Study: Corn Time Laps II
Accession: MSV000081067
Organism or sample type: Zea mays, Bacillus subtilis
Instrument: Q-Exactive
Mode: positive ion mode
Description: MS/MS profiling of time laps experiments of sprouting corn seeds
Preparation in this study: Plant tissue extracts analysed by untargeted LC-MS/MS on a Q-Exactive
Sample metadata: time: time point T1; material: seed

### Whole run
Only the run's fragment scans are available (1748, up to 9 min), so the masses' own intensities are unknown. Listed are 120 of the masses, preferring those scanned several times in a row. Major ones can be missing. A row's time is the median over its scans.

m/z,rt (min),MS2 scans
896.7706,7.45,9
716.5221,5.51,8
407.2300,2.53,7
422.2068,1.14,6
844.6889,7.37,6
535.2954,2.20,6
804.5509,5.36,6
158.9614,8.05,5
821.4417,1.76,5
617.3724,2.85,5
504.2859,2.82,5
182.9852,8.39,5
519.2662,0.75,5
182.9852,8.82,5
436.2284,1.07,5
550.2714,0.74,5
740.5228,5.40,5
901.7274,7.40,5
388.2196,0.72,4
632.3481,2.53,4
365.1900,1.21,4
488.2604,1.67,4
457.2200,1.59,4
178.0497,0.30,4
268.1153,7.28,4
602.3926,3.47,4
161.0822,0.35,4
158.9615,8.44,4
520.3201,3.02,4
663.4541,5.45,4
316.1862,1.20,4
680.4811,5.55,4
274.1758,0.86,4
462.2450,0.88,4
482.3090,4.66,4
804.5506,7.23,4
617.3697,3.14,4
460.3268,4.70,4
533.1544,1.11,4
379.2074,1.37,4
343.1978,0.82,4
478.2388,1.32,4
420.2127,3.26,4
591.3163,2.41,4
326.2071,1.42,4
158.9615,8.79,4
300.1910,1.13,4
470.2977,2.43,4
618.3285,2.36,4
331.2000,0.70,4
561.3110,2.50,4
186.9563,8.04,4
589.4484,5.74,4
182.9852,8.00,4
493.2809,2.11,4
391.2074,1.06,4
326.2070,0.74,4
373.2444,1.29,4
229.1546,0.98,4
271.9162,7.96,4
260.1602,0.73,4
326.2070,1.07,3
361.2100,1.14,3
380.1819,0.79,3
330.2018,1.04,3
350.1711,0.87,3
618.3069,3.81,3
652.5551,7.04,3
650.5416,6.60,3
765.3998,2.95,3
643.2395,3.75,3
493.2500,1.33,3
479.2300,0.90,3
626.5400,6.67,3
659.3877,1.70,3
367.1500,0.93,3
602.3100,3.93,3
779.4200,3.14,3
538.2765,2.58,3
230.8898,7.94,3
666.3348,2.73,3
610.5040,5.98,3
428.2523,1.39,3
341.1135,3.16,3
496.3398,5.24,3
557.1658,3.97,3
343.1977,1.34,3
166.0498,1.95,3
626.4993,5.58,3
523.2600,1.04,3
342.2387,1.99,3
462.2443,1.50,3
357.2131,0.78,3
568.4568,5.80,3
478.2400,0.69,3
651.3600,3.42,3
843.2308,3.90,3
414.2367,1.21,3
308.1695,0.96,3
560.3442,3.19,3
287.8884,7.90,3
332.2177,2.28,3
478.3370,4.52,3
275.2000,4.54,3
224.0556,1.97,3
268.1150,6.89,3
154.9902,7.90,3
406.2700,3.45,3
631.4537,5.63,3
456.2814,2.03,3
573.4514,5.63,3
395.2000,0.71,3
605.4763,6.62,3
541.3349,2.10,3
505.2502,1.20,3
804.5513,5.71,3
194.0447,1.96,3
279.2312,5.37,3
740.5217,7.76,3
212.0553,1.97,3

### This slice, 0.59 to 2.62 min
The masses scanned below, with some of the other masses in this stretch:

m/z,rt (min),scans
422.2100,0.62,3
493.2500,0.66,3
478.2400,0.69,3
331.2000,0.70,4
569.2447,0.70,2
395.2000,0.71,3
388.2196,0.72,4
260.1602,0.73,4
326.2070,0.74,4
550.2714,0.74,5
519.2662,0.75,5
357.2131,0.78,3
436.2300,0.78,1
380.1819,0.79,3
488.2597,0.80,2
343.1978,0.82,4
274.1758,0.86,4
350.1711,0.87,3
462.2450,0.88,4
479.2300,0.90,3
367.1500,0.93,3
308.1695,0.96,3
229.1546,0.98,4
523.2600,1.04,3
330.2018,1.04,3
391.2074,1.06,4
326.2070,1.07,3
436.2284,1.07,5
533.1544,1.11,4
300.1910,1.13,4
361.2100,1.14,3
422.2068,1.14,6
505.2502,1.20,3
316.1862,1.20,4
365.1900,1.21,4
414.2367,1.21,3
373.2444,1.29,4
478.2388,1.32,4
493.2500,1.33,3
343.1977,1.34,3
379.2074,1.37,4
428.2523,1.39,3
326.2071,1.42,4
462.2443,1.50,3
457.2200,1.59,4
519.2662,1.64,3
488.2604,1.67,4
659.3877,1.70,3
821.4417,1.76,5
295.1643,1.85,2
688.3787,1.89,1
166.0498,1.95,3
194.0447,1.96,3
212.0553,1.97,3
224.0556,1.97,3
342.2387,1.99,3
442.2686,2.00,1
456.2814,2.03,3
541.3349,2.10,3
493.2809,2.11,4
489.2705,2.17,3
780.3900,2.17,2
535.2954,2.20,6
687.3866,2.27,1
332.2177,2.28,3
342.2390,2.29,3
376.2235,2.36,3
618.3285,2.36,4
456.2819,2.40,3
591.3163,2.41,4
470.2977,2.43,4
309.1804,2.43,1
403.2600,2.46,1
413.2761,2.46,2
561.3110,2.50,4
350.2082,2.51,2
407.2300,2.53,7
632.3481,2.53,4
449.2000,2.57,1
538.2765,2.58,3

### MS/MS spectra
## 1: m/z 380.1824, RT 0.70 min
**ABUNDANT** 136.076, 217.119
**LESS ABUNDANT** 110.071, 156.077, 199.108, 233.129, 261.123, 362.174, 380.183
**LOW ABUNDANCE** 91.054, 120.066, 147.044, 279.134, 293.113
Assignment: [M+H]+ of C18H25N3O6; probably Tyr-Pro-Thr, CC(O)C(NC(=O)C1CCCN1C(=O)C(N)Cc1ccc(O)cc1)C(=O)O or a near isomer.
Assigned peaks: 110.071: C5H8N3+ | 136.076: C8H10NO+ | 156.077: C6H10N3O2+ | 199.108: C9H15N2O3+ | 217.119: C9H17N2O4+ | 233.129: C13H17N2O2+ | 261.123: C14H17N2O3+ | 293.113: C14H17N2O5+ | 380.183: C18H26N3O6+ precursor

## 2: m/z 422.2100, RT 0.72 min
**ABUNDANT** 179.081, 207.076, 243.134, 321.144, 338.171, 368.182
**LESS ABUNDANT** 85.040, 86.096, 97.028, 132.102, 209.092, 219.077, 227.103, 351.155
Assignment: Small ions: 86.096 C5H12N+, 85.040 C3H5N2O+. Often a marker: 86.096 (leucine or isoleucine immonium); isomers are possible.

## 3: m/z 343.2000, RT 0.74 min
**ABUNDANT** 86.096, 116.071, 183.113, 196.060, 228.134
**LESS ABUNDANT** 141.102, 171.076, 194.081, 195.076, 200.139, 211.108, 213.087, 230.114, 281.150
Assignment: Tentatively Leu-Asn-Pro, CC(C)CC(N)C(=O)NC(CC(N)=O)C(=O)N1CCCC1C(=O)O or a related isomer (C15H26N4O5, [M+H]+). Likely class: Polypeptides.
Assigned peaks: 86.096: C5H12N+ | 116.071: C5H10NO2+ | 141.102: C7H13N2O+ | 171.076: C7H11N2O3+ | 183.113: C9H15N2O2+ | 194.081: C10H12NO3+ | 195.076: C9H11N2O3+ | 196.060: C9H10NO4+ | 200.139: C9H18N3O2+ | 211.108: C10H15N2O3+ | 213.087: C9H13N2O4+ | 228.134: C10H18N3O3+ | 230.114: C9H16N3O4+ | 281.150: C14H21N2O4+

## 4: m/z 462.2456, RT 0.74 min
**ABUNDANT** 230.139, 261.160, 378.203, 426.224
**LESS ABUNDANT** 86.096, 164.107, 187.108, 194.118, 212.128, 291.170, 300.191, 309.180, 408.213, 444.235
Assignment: C20H36N3O9+; most likely C20H35N3O9 as [M+H]+. No structure assigned. Likely class: Carboxylic acids and derivatives. This scan alone may not settle the call.
Chance of each structure for C20H35N3O9 [M+H]+: CCC(C)C(NCC(=O)C(O)C(O)C(O)CO)C(=O)N1CCCC1C(=O)NC(C)C(=O)O (in silico): 0.07 | CC(C)CC(NCC(=O)C(O)C(O)C(O)CO)C(=O)N1CCCC1C(=O)NC(C)C(=O)O (in silico): 0.07 | something else: 0.86
Assigned peaks: 86.096: C5H12N+ | 164.107: C10H14NO+ | 187.108: C8H15N2O3+ | 194.118: C11H16NO2+ | 212.128: C11H18NO3+ | 230.139: C11H20NO4+ | 300.191: C14H26N3O4+ | 309.180: C16H25N2O4+ | 378.203: C19H28N3O5+ | 408.213: C20H30N3O6+ | 426.224: C20H32N3O7+ | 444.235: C20H34N3O8+

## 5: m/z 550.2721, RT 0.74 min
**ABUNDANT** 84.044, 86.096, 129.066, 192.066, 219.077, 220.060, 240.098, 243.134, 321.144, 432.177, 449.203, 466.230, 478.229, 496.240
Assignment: Neutral losses: 3 H2O to 496.240. Small ions: 129.066 C5H9N2O2+, 86.096 C5H12N+, 84.044 C4H6NO+. Often a marker: 86.096 (leucine or isoleucine immonium), 84.044 (glutamate or glutamine fragment); isomers are possible.

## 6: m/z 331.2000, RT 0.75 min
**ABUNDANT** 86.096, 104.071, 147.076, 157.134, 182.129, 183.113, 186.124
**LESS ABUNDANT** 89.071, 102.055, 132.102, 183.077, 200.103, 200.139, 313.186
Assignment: Small ions: 147.076 C5H11N2O3+, 104.071 C4H10NO2+, 102.055 C4H8NO2+, 89.071 C3H9N2O+, 86.096 C5H12N+. Often a marker: 86.096 (leucine or isoleucine immonium); isomers are possible.

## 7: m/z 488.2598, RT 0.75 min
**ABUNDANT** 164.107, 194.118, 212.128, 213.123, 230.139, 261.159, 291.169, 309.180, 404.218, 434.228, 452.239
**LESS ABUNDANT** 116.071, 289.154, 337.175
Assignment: C22H38N3O9+; most likely C22H37N3O9 as [M+H]+. No structure assigned.
Chance of each structure for C22H37N3O9 [M+H]+: CC(C)CC(NCC(=O)C(O)C(O)C(O)CO)C(=O)N1CCCC1C(=O)N1CCCC1C(=O)O (in silico): 0.09 | CCC(C)C(NCC(=O)C(O)C(O)C(O)CO)C(=O)N1CCCC1C(=O)N1CCCC1C(=O)O (in silico): 0.05 | something else: 0.86
Assigned peaks: 116.071: C5H10NO2+ | 164.107: C10H14NO+ | 194.118: C11H16NO2+ | 212.128: C11H18NO3+ | 213.123: C10H17N2O3+ | 230.139: C11H20NO4+ | 261.159: C15H21N2O2+ | 291.169: C16H23N2O3+ | 309.180: C16H25N2O4+ | 337.175: C17H25N2O5+ | 404.218: C21H30N3O5+ | 434.228: C22H32N3O6+ | 452.239: C22H34N3O7+

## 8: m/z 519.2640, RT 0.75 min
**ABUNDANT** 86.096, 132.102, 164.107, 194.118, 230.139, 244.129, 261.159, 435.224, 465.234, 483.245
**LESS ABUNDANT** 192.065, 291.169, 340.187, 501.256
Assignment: C22H39N4O10+; most likely C22H38N4O10 as [M+H]+. No structure assigned.
Assigned peaks: 86.096: C5H12N+ | 132.102: C6H14NO2+ | 164.107: C10H14NO+ | 192.065: C10H10NO3+ | 194.118: C11H16NO2+ | 230.139: C11H20NO4+ | 244.129: C10H18N3O4+ | 261.159: C15H21N2O2+ | 291.169: C16H23N2O3+ | 340.187: C16H26N3O5+ | 465.234: C22H33N4O7+ | 483.245: C22H35N4O8+ | 501.256: C22H37N4O9+

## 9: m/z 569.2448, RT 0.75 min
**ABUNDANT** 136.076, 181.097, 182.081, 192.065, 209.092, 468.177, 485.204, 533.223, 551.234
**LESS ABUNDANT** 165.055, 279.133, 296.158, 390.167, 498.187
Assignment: C25H37N4O11+; most likely C25H36N4O11 as [M+H]+. No structure assigned.
Chance of each structure for C25H36N4O11 [M+H]+: NC(=O)CCC(NCC(=O)C(O)C(O)C(O)CO)C(=O)N1CCCC1C(=O)NC(Cc1ccc(O)cc1)C(=O)O (in silico): 0.11 | something else: 0.89
Assigned peaks: 136.076: C8H10NO+ | 165.055: C9H9O3+ | 181.097: C9H13N2O2+ | 182.081: C9H12NO3+ | 192.065: C10H10NO3+ | 209.092: C10H13N2O3+ | 279.133: C14H19N2O4+ | 390.167: C19H24N3O6+ | 468.177: C24H26N3O7+ | 498.187: C25H28N3O8+ | 533.223: C25H33N4O9+ | 551.234: C25H35N4O10+

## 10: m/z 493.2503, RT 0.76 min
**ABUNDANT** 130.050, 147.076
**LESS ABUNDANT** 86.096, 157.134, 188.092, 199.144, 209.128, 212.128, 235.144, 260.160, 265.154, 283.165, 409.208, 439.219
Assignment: C20H37N4O10+; most likely C20H36N4O10 as [M+H]+. No structure assigned. Likely class: Carboxylic acids and derivatives.
Chance of each structure for C20H36N4O10 [M+H]+: CC(C)CC(NC(=O)C(C)NCC(=O)C(O)C(O)C(O)CO)C(=O)NC(CCC(N)=O)C(=O)O (in silico): 0.07 | CCC(C)C(NC(=O)C(C)NCC(=O)C(O)C(O)C(O)CO)C(=O)NC(CCC(N)=O)C(=O)O (in silico): 0.04 | something else: 0.89
Assigned peaks: 86.096: C5H12N+ | 130.050: C5H8NO3+ | 147.076: C5H11N2O3+ | 157.134: C8H17N2O+ | 188.092: C8H14NO4+ | 199.144: C10H19N2O2+ | 209.128: C11H17N2O2+ | 212.128: C11H18NO3+ | 235.144: C13H19N2O2+ | 260.160: C11H22N3O4+ | 265.154: C14H21N2O3+ | 283.165: C14H23N2O4+ | 439.219: C20H31N4O7+

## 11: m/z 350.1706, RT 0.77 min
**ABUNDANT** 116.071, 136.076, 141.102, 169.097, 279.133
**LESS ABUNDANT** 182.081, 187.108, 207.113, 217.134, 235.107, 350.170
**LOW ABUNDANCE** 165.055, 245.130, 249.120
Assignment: [M+H]+ of C17H23N3O5; probably Ala-Tyr-Pro, CC(N)C(=O)NC(Cc1ccc(O)cc1)C(=O)N1CCCC1C(=O)O or a near isomer. Likely class: Carboxylic acids and derivatives.
Assigned peaks: 116.071: C5H10NO2+ | 136.076: C8H10NO+ | 141.102: C7H13N2O+ | 165.055: C9H9O3+ | 169.097: C8H13N2O2+ | 182.081: C9H12NO3+ | 187.108: C8H15N2O3+ | 207.113: C11H15N2O2+ | 217.134: C13H17N2O+ | 235.107: C12H15N2O3+ | 279.133: C14H19N2O4+ | 350.170: C17H24N3O5+ precursor

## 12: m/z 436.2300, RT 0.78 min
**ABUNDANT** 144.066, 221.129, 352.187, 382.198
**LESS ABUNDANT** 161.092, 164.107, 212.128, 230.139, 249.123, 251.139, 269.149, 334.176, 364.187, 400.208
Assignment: Best ion formula, uncertain: C18H34N3O9+. This scan alone may not settle the call.
Assigned peaks: 144.066: C6H10NO3+ | 161.092: C6H13N2O3+ | 164.107: C10H14NO+ | 212.128: C11H18NO3+ | 221.129: C12H17N2O2+ | 230.139: C11H20NO4+ | 269.149: C13H21N2O4+ | 334.176: C17H24N3O4+ | 352.187: C17H26N3O5+ | 364.187: C18H26N3O5+ | 382.198: C18H28N3O6+ | 400.208: C18H30N3O7+

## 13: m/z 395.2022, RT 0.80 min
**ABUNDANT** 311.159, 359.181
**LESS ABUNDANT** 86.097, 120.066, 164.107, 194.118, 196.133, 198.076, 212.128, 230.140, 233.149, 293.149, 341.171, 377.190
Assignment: C16H31N2O9+; most likely C16H30N2O9 as [M+H]+. No structure assigned. Likely class: Carboxylic acids and derivatives.
Assigned peaks: 86.097: C5H12N+ | 120.066: C4H10NO3+ | 164.107: C10H14NO+ | 194.118: C11H16NO2+ | 196.133: C11H18NO2+ | 198.076: C9H12NO4+ | 212.128: C11H18NO3+ | 230.140: C11H20NO4+ | 233.149: C10H21N2O4+ | 293.149: C15H21N2O4+ | 311.159: C15H23N2O5+ | 341.171: C16H25N2O6+ | 359.181: C16H27N2O7+ | 377.190: C16H29N2O8+

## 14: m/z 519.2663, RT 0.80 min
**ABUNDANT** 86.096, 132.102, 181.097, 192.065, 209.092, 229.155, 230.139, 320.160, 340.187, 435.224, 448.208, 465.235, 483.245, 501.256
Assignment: C22H39N4O10+; most likely C22H38N4O10 as [M+H]+. No structure assigned. This scan alone may not settle the call.
Assigned peaks: 86.096: C5H12N+ | 132.102: C6H14NO2+ | 181.097: C9H13N2O2+ | 192.065: C10H10NO3+ | 209.092: C10H13N2O3+ | 229.155: C11H21N2O3+ | 230.139: C11H20NO4+ | 320.160: C18H24O5+• | 340.187: C16H26N3O5+ | 448.208: C22H30N3O7+ | 465.235: C22H33N4O7+ | 483.245: C22H35N4O8+ | 501.256: C22H37N4O9+

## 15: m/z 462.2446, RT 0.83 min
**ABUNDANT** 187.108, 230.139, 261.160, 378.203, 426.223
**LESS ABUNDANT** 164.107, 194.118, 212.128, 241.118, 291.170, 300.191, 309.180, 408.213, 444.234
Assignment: C20H36N3O9+; most likely C20H35N3O9 as [M+H]+. No structure assigned. This scan alone may not settle the call.
Chance of each structure for C20H35N3O9 [M+H]+: CCC(C)C(NCC(=O)C(O)C(O)C(O)CO)C(=O)N1CCCC1C(=O)NC(C)C(=O)O (in silico): 0.07 | CC(C)CC(NCC(=O)C(O)C(O)C(O)CO)C(=O)N1CCCC1C(=O)NC(C)C(=O)O (in silico): 0.07 | something else: 0.86
Assigned peaks: 164.107: C10H14NO+ | 187.108: C8H15N2O3+ | 194.118: C11H16NO2+ | 212.128: C11H18NO3+ | 230.139: C11H20NO4+ | 241.118: C11H17N2O4+ | 300.191: C14H26N3O4+ | 309.180: C16H25N2O4+ | 378.203: C19H28N3O5+ | 408.213: C20H30N3O6+ | 426.223: C20H32N3O7+ | 444.234: C20H34N3O8+

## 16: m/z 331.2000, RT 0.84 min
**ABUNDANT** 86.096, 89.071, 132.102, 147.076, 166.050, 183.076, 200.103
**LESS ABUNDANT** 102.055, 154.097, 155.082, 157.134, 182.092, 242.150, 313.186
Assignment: Small ions: 147.076 C5H11N2O3+, 102.055 C4H8NO2+, 89.071 C3H9N2O+, 86.096 C5H12N+. Often a marker: 86.096 (leucine or isoleucine immonium); isomers are possible.

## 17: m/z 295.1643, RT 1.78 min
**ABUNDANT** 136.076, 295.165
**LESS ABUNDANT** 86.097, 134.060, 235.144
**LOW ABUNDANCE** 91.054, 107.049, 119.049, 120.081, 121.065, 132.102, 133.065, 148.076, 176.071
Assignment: C15H23N2O4+; most likely C15H22N2O4 as [M+H]+. No structure assigned.
Chance of each structure for C15H22N2O4 [M+H]+: 2-(6-aminohexanoylamino)-3-(4-hydroxyphenyl)propanoic acid, NCCCCCC(=O)NC(Cc1ccc(O)cc1)C(=O)O: 0.07 | H-Tyr-Leu-OH, CC(C)CC(NC(=O)C(N)Cc1ccc(O)cc1)C(=O)O: 0.03 | something else: 0.90
Assigned peaks: 86.097: C5H12N+ | 91.054: C7H7+ | 107.049: C7H7O+ | 119.049: C8H7O+ | 134.060: C8H8NO+ | 136.076: C8H10NO+ | 148.076: C9H10NO+ | 176.071: C10H10NO2+ | 235.144: C13H19N2O2+ | 295.165: C15H23N2O4+ precursor

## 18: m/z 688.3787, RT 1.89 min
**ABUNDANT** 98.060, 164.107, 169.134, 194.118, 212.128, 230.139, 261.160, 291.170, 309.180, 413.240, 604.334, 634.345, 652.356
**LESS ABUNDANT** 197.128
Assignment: Neutral losses: 2 H2O to 652.356, 3 H2O to 634.345.

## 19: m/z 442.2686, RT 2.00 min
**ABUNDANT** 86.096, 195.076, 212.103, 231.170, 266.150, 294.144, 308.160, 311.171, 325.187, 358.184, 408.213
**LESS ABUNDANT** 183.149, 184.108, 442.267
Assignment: Small ions: 86.096 C5H12N+. Often a marker: 86.096 (leucine or isoleucine immonium); isomers are possible.

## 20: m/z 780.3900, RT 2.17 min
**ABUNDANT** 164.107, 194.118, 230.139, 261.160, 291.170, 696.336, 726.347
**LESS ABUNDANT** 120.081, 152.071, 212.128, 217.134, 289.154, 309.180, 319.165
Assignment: Small ions: 120.081 C8H10N+. Often a marker: 120.081 (phenylalanine immonium); isomers are possible.

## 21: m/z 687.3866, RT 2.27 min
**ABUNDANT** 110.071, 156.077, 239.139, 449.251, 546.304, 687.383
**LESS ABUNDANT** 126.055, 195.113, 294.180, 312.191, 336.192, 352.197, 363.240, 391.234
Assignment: Unknown.

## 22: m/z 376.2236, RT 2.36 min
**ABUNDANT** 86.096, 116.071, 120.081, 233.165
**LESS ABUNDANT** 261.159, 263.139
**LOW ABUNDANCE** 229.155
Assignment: Tentatively Leu-Phe-Pro, CC(C)CC(N)C(=O)NC(Cc1ccccc1)C(=O)N1CCCC1C(=O)O or a related isomer (C20H29N3O4, [M+H]+). Likely class: Carboxylic acids and derivatives.
Chance of each structure for C20H29N3O4 [M+H]+: Leu-Phe-Pro, CC(C)CC(N)C(=O)NC(Cc1ccccc1)C(=O)N1CCCC1C(=O)O: 0.25 | Ile-Phe-Pro, CCC(C)C(N)C(=O)NC(Cc1ccccc1)C(=O)N1CCCC1C(=O)O: 0.09 | Phe-Leu-Pro, CC(C)CC(NC(=O)C(N)Cc1ccccc1)C(=O)N1CCCC1C(=O)O: 0.04 | Phe-Ile-Pro, CCC(C)C(NC(=O)C(N)Cc1ccccc1)C(=O)N1CCCC1C(=O)O: 0.04 | something else: 0.58
Assigned peaks: 86.096: C5H12N+ | 116.071: C5H10NO2+ | 120.081: C8H10N+ | 233.165: C14H21N2O+ | 261.159: C15H21N2O2+ | 263.139: C14H19N2O3+

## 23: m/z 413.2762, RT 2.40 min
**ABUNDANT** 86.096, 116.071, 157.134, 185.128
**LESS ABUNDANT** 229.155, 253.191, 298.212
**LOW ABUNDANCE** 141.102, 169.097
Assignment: Tentatively CCC(C)C(N)C(=O)NC(CC(C)C)C(=O)NC(C)C(=O)N1CCCC1C(=O)O or a related isomer (C20H36N4O5, [M+H]+). Likely class: Polypeptides.
Assigned peaks: 86.096: C5H12N+ | 116.071: C5H10NO2+ | 157.134: C8H17N2O+ | 185.128: C9H17N2O2+ | 229.155: C11H21N2O3+ | 253.191: C14H25N2O2+ | 298.212: C15H28N3O3+

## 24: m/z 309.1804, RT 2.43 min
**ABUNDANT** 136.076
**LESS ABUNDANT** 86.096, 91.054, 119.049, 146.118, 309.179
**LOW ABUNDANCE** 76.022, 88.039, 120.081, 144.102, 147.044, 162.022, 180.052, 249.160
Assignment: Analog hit: H-Tyr-Leu-OH | CC(C)CC(NC(=O)C(N)Cc1ccc(O)cc1)C(=O)O | [M+H]+ | delta +14.0157 | +CH2. Ion C16H25N2O4+, neutral C16H24N2O4. Probably one more CH2 (methylated form or homolog); the site is not known. Treat the relationship as a lead only.
Assigned peaks: 86.096: C5H12N+ | 91.054: C7H7+ | 119.049: C8H7O+ | 136.076: C8H10NO+ | 144.102: C7H14NO2+ | 146.118: C7H16NO2+ | 147.044: C9H7O2+ | 249.160: C14H21N2O2+ | 309.179: C16H25N2O4+ precursor

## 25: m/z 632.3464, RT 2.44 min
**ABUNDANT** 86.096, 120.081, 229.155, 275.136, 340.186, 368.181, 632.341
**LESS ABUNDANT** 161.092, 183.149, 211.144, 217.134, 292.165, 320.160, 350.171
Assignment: Small ions: 120.081 C8H10N+, 86.096 C5H12N+. Often a marker: 120.081 (phenylalanine immonium), 86.096 (leucine or isoleucine immonium); isomers are possible.

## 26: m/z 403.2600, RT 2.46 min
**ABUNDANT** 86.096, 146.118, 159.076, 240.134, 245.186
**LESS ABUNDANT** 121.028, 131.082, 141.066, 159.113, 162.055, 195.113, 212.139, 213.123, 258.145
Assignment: Small ions: 141.066 C6H9N2O2+, 131.082 C5H11N2O2+, 86.096 C5H12N+. Often a marker: 86.096 (leucine or isoleucine immonium); isomers are possible.

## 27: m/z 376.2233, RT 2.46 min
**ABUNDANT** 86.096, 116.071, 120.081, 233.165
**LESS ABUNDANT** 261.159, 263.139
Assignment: Tentatively Leu-Phe-Pro, CC(C)CC(N)C(=O)NC(Cc1ccccc1)C(=O)N1CCCC1C(=O)O or a related isomer (C20H29N3O4, [M+H]+).
Chance of each structure for C20H29N3O4 [M+H]+: Leu-Phe-Pro, CC(C)CC(N)C(=O)NC(Cc1ccccc1)C(=O)N1CCCC1C(=O)O: 0.25 | Ile-Phe-Pro, CCC(C)C(N)C(=O)NC(Cc1ccccc1)C(=O)N1CCCC1C(=O)O: 0.09 | Phe-Leu-Pro, CC(C)CC(NC(=O)C(N)Cc1ccccc1)C(=O)N1CCCC1C(=O)O: 0.04 | Phe-Ile-Pro, CCC(C)C(NC(=O)C(N)Cc1ccccc1)C(=O)N1CCCC1C(=O)O: 0.04 | something else: 0.58
Assigned peaks: 86.096: C5H12N+ | 116.071: C5H10NO2+ | 120.081: C8H10N+ | 233.165: C14H21N2O+ | 261.159: C15H21N2O2+ | 263.139: C14H19N2O3+

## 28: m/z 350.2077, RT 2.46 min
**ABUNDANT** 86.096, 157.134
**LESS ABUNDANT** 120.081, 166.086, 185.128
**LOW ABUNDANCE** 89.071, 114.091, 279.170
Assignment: [M+H]+ of C18H27N3O4; probably Ile-Ala-Phe, CCC(C)C(N)C(=O)NC(C)C(=O)NC(Cc1ccccc1)C(=O)O or a near isomer. Likely class: Polypeptides.
Assigned peaks: 86.096: C5H12N+ | 120.081: C8H10N+ | 157.134: C8H17N2O+ | 166.086: C9H12NO2+ | 185.128: C9H17N2O2+

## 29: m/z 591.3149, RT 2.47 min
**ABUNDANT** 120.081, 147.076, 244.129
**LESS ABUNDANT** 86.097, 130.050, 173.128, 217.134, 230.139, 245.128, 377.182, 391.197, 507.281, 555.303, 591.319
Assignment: C28H43N6O8+; most likely C28H42N6O8 as [M+H]+. No structure assigned. This scan alone may not settle the call.
Chance of each structure for C28H42N6O8 [M+H]+: CC(C)CC(N)C(=O)N1CCCC1C(=O)NC(Cc1ccccc1)C(=O)NC(CO)C(=O)NC(CCC(N)=O)C(=O)O (in silico): 0.06 | CCC(C)C(N)C(=O)N1CCCC1C(=O)NC(Cc1ccccc1)C(=O)NC(CO)C(=O)NC(CCC(N)=O)C(=O)O (in silico): 0.04 | something else: 0.90
Assigned peaks: 86.097: C5H12N+ | 120.081: C8H10N+ | 130.050: C5H8NO3+ | 147.076: C5H11N2O3+ | 173.128: C8H17N2O2+ | 217.134: C13H17N2O+ | 244.129: C10H18N3O4+ | 245.128: C14H17N2O2+ | 377.182: C18H25N4O5+ | 391.197: C19H27N4O5+ | 507.281: C25H39N4O7+ | 591.319: C28H43N6O8+ precursor

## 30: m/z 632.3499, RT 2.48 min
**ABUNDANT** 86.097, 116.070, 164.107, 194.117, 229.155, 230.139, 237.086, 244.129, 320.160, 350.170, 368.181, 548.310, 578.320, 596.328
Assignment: Best ion formula, uncertain: C28H50N5O11+. This scan alone may not settle the call.
Assigned peaks: 86.097: C5H12N+ | 116.070: C5H10NO2+ | 164.107: C10H14NO+ | 194.117: C11H16NO2+ | 229.155: C11H21N2O3+ | 237.086: C11H13N2O4+ | 244.129: C10H18N3O4+ | 320.160: C16H22N3O4+ | 350.170: C17H24N3O5+ | 368.181: C17H26N3O6+ | 578.320: C28H44N5O8+ | 596.328: C28H46N5O9+

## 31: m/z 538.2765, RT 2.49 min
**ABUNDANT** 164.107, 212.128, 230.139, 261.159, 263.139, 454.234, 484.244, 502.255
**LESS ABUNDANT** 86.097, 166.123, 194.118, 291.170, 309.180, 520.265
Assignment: C26H40N3O9+; most likely C26H39N3O9 as [M+H]+. No structure assigned.
Chance of each structure for C26H39N3O9 [M+H]+: CC(C)CC(NCC(=O)C(O)C(O)C(O)CO)C(=O)N1CCCC1C(=O)NC(Cc1ccccc1)C(=O)O (in silico): 0.11 | CCC(C)C(NCC(=O)C(O)C(O)C(O)CO)C(=O)N1CCCC1C(=O)NC(Cc1ccccc1)C(=O)O (in silico): 0.05 | something else: 0.84
Assigned peaks: 86.097: C5H12N+ | 164.107: C10H14NO+ | 166.123: C10H16NO+ | 194.118: C11H16NO2+ | 212.128: C11H18NO3+ | 230.139: C11H20NO4+ | 261.159: C15H21N2O2+ | 263.139: C14H19N2O3+ | 291.170: C16H23N2O3+ | 309.180: C16H25N2O4+ | 454.234: C25H32N3O5+ | 484.244: C26H34N3O6+ | 502.255: C26H36N3O7+ | 520.265: C26H38N3O8+

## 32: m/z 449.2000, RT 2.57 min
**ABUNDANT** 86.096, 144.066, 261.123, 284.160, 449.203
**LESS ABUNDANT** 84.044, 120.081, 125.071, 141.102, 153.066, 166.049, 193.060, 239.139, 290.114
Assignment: Small ions: 144.066 C6H10NO3+, 120.081 C8H10N+, 86.096 C5H12N+, 84.044 C4H6NO+. Often a marker: 86.096 (leucine or isoleucine immonium), 84.044 (glutamate or glutamine fragment); isomers are possible.

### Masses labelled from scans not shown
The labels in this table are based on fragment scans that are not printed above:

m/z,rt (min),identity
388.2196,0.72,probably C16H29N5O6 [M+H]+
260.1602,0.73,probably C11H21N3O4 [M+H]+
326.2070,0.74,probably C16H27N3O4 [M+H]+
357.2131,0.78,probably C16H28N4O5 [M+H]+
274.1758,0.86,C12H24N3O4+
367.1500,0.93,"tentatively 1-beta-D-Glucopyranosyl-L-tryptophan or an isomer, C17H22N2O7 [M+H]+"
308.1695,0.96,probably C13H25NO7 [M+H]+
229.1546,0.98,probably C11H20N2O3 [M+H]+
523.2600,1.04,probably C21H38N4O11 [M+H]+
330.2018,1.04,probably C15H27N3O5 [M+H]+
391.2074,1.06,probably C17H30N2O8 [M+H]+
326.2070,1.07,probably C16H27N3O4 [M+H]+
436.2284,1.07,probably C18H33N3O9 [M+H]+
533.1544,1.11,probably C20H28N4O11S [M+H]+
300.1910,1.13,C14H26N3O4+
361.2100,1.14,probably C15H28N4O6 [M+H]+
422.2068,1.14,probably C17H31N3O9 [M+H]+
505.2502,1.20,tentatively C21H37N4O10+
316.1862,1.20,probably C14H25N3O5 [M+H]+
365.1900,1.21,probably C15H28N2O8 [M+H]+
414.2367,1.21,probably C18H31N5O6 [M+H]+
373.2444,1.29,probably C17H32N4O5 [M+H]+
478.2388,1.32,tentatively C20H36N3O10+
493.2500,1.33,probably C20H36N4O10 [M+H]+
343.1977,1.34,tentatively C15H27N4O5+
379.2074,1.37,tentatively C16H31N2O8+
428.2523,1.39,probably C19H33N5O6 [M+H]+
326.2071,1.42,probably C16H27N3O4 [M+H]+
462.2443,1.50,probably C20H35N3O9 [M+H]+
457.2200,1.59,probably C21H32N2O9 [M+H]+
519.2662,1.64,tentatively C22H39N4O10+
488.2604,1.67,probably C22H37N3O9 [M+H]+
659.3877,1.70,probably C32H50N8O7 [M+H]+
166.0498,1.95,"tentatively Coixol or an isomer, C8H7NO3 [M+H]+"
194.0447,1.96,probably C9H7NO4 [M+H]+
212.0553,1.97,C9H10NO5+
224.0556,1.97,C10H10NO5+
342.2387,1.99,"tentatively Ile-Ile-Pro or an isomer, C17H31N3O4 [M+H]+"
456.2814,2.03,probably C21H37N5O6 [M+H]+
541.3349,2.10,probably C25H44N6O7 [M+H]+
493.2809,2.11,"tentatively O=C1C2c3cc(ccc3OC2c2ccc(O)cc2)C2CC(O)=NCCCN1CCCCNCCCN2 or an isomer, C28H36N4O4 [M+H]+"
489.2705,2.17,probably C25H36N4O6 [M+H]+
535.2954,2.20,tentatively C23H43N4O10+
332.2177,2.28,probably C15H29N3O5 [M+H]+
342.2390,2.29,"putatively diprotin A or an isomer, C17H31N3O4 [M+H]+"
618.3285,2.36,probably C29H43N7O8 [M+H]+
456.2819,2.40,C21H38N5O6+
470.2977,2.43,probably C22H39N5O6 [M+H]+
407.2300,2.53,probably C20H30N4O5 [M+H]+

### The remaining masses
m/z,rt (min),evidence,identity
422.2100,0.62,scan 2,no label
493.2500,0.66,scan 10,probably C20H36N4O10 [M+H]+
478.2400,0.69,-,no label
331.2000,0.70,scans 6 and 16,no label
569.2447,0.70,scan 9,probably C25H36N4O11 [M+H]+
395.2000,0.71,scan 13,probably C16H30N2O9 [M+H]+
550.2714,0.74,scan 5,no label
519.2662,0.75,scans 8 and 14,probably C22H38N4O10 [M+H]+
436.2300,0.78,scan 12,tentatively C18H34N3O9+
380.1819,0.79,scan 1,"likely Tyr-Pro-Thr or an isomer, C18H25N3O6 [M+H]+"
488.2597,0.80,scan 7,probably C22H37N3O9 [M+H]+
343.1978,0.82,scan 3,"tentatively Leu-Asn-Pro or an isomer, C15H26N4O5 [M+H]+"
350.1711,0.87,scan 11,"likely Ala-Tyr-Pro or an isomer, C17H23N3O5 [M+H]+"
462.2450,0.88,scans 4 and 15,probably C20H35N3O9 [M+H]+
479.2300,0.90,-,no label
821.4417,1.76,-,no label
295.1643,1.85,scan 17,probably C15H22N2O4 [M+H]+
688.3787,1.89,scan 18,no label
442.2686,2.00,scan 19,no label
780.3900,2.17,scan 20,no label
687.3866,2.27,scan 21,no label
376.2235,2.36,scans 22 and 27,"tentatively Leu-Phe-Pro or an isomer, C20H29N3O4 [M+H]+"
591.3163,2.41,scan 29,probably C28H42N6O8 [M+H]+
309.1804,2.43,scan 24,probably C16H24N2O4 [M+H]+
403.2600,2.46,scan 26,no label
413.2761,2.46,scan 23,"tentatively CCC(C)C(N)C(=O)NC(CC(C)C)C(=O)NC(C)C(=O)N1CCCC1C(=O)O or an isomer, C20H36N4O5 [M+H]+"
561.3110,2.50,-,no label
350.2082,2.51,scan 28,"likely Ile-Ala-Phe or an isomer, C18H27N3O4 [M+H]+"
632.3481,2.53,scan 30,tentatively C28H50N5O11+
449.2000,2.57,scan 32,no label
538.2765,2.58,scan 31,probably C26H39N3O9 [M+H]+